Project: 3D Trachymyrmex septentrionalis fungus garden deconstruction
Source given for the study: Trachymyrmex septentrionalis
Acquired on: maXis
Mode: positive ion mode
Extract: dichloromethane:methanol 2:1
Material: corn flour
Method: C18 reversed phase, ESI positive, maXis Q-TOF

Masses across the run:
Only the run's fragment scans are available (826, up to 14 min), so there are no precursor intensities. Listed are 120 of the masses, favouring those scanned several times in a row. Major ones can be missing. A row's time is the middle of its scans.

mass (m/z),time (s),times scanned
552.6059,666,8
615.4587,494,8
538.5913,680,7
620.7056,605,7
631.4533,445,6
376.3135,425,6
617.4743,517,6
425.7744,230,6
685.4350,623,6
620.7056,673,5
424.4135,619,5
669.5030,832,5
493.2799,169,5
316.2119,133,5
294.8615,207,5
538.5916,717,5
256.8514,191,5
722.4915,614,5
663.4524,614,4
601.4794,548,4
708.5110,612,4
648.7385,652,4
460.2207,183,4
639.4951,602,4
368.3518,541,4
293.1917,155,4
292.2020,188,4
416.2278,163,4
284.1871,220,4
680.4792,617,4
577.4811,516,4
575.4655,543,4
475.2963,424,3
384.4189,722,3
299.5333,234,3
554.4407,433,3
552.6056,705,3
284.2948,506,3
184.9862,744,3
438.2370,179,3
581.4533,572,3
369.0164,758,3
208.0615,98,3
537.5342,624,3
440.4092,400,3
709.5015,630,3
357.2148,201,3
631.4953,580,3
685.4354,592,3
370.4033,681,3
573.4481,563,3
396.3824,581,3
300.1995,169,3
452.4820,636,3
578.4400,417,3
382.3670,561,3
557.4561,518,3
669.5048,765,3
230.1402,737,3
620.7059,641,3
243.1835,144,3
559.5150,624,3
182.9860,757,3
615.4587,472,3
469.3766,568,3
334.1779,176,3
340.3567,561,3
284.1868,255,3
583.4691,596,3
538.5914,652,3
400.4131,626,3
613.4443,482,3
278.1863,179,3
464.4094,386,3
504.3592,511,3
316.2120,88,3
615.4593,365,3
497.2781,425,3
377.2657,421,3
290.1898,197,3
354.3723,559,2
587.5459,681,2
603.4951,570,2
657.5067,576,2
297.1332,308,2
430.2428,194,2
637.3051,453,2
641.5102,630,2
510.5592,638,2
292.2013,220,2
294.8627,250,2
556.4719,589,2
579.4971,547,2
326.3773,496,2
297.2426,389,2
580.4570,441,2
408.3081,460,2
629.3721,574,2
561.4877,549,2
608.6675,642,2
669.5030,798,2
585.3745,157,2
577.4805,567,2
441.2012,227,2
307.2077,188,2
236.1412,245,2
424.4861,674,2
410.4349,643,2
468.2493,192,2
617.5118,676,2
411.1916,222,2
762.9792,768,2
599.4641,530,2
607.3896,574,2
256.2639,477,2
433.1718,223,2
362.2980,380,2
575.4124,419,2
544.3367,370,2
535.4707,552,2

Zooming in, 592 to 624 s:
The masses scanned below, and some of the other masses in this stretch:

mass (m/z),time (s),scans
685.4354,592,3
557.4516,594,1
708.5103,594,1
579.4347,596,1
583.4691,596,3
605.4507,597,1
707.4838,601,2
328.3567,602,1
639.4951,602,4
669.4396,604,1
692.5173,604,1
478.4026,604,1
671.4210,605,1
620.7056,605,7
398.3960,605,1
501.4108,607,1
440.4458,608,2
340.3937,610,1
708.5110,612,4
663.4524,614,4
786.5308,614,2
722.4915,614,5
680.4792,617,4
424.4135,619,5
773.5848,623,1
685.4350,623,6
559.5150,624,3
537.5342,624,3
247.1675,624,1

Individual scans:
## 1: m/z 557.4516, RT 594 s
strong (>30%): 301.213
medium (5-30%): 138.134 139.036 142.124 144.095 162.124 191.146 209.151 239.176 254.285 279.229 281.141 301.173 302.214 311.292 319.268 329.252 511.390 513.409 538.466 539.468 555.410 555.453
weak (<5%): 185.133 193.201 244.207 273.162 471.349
Low-mass fragments fit 162.124 C6H16N3O2+, 142.124 C8H16NO+. Formula: undetermined. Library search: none.

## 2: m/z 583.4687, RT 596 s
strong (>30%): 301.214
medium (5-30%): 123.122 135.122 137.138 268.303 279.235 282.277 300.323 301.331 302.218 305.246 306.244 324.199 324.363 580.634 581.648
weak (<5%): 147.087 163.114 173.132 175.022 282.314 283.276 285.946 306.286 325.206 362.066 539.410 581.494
Tentative composition C36H64NaO4+. This scan alone may not settle the call. Confidence 0.73.
Peak assignments:
  m/z 279.235 C18H31O2+
  m/z 301.214 C18H30NaO2+
  m/z 305.246 C18H34NaO2+

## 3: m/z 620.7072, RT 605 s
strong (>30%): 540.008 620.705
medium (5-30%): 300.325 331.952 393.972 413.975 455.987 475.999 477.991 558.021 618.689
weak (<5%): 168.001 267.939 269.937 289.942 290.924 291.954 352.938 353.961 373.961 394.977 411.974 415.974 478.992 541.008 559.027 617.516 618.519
Likely inorganic or metal-containing ion. Confidence 0.80.

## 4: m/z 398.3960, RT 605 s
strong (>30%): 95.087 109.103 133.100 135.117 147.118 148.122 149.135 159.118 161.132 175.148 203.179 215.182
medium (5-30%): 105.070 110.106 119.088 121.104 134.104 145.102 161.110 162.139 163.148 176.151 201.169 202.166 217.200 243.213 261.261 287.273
Tentative composition C25H52NO2+. This scan alone may not settle the call.

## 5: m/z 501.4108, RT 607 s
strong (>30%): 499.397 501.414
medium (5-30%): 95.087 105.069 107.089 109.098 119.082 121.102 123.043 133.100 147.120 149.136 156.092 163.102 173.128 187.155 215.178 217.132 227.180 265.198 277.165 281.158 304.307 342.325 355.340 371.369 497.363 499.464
Low-mass fragments fit 121.102 C9H13+, 119.082 C4H11N2O2+. Formula: undetermined. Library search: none.

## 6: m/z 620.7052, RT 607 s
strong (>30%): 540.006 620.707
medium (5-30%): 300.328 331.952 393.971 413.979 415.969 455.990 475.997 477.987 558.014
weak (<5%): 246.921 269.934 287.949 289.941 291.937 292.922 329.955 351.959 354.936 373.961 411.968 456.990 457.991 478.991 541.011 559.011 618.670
Likely inorganic or metal-containing ion. Confidence 0.80.

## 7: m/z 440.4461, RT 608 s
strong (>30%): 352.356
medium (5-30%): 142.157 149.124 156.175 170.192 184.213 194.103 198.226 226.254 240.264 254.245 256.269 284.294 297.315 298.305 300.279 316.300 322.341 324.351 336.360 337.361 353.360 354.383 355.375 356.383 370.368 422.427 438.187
Tentative composition C28H58NO2+.

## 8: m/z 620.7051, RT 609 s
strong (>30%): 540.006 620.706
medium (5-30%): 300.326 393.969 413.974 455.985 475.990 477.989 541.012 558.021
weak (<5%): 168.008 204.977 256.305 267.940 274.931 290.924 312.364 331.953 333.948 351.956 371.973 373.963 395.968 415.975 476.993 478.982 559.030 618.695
Likely inorganic or metal-containing ion. Confidence 0.80.

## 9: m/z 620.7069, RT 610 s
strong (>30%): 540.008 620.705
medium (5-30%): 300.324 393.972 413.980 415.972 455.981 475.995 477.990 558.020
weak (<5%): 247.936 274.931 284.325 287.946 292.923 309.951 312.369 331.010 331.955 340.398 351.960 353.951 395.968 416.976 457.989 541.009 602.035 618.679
Likely inorganic or metal-containing ion. Confidence 0.80.

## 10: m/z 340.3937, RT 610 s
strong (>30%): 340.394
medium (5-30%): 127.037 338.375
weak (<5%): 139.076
Tentative composition C23H50N+. This scan alone may not settle the call.

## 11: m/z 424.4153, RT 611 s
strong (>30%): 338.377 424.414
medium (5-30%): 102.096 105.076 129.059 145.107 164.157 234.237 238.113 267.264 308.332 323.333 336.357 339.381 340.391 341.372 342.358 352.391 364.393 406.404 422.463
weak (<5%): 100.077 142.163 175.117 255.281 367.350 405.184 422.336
Tentative composition C27H54NO2+. Confidence 0.81.
Peak assignments:
  m/z 100.077 C5H10NO+
  m/z 308.332 C21H42N+
  m/z 323.333 C22H43O+
  m/z 338.377 C23H48N+ (loss of C4H6O2)
  m/z 364.393 C25H50N+ (loss of C2H4O2)
  m/z 406.404 C27H52NO+ (loss of H2O)
  m/z 424.414 C27H54NO2+ precursor

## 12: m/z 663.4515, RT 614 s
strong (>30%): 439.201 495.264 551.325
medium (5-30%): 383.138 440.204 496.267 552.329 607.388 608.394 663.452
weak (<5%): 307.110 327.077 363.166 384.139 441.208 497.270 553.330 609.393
Ion formula C42H64O4P+; adduct and structure open. This scan alone may not settle the call.

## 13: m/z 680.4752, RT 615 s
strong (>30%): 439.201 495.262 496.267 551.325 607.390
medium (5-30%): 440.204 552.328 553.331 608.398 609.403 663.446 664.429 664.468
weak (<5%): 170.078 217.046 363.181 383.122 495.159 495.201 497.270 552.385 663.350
Tentative composition C42H67NO4P+.

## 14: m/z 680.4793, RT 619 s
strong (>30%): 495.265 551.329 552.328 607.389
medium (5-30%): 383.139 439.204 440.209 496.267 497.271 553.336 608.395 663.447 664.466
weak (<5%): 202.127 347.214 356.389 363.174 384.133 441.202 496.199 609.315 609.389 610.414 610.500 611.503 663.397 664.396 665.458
Tentative composition C42H67NO4P+. Confidence 0.86.
Peak assignments:
  m/z 383.139 C22H24O4P+
  m/z 439.204 C26H32O4P+
  m/z 495.265 C30H40O4P+
  m/z 551.329 C34H48O4P+
  m/z 552.328 C33H47NO4P+
  m/z 607.389 C38H56O4P+ (loss of C4H11N)

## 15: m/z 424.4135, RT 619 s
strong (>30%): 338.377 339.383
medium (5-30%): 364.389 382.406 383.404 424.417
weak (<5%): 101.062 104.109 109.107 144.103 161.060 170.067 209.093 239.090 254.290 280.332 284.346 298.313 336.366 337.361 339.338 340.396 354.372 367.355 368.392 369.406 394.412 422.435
Ion formula C27H54NO2+; adduct and structure open. This scan alone may not settle the call.

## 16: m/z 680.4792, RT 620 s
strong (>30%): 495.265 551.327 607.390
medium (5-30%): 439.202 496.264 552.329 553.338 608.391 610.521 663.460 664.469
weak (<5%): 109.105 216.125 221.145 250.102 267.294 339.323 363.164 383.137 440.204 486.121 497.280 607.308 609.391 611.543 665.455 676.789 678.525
Tentative composition C42H67NO4P+. Confidence 0.86.
Peak assignments:
  m/z 439.202 C26H32O4P+
  m/z 495.265 C30H40O4P+
  m/z 496.264 C29H39NO4P+
  m/z 551.327 C34H48O4P+
  m/z 607.390 C38H56O4P+ (loss of C4H11N)
  m/z 663.460 C42H64O4P+ (loss of NH3)

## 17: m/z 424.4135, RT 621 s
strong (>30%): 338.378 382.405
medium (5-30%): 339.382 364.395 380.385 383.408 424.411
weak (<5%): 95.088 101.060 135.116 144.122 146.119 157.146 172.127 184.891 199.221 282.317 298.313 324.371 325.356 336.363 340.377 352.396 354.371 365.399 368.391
Tentative composition C27H54NO2+. Confidence 0.76.
Peak assignments:
  m/z 338.378 C23H48N+ (loss of C4H6O2)
  m/z 364.395 C25H50N+ (loss of C2H4O2)
  m/z 368.391 C24H50NO+ (loss of C3H4O)
  m/z 382.405 C25H52NO+ (loss of C2H2O)

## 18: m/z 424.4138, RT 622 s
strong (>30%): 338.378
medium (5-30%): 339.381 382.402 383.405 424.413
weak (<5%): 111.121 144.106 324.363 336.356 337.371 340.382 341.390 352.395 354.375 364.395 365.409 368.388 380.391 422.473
Tentative composition C27H54NO2+. Confidence 0.76.
Peak assignments:
  m/z 338.378 C23H48N+ (loss of C4H6O2)
  m/z 424.413 C27H54NO2+ precursor

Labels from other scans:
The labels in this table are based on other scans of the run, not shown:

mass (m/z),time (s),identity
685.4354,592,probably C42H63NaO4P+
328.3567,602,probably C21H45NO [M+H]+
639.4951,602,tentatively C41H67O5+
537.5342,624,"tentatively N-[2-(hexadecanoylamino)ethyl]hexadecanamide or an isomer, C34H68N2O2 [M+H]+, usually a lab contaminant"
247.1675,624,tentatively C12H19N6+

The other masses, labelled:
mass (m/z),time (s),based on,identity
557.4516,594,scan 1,unknown
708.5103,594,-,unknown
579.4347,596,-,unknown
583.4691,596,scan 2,tentatively C36H64NaO4+
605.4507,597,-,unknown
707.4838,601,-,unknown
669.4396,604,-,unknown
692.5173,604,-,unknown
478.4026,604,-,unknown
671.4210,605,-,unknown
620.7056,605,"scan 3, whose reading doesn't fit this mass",unknown
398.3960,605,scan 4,tentatively C25H52NO2+
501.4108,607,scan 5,unknown
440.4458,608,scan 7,tentatively C28H58NO2+
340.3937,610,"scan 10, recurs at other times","tentatively C23H50N+ (perhaps background, or a peak's tail)"
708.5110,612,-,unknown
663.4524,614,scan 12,probably C42H64O4P+
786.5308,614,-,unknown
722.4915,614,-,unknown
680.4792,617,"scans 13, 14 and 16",tentatively C42H67NO4P+
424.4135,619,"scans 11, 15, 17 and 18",tentatively C27H54NO2+
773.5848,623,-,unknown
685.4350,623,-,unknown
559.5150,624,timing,"probably [M+Na]+ of the molecule that gives 537.5342 (tentatively N-[2-(hexadecanoylamino)ethyl]hexadecanamide or an isomer), usually a lab contaminant"

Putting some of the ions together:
- At 624 s, 2 masses probably come from one molecule, tentatively N-[2-(hexadecanoylamino)ethyl]hexadecanamide or an isomer (C34H68N2O2), usually a lab contaminant: 537.5342 [M+H]+ and 559.5150 [M+Na]+.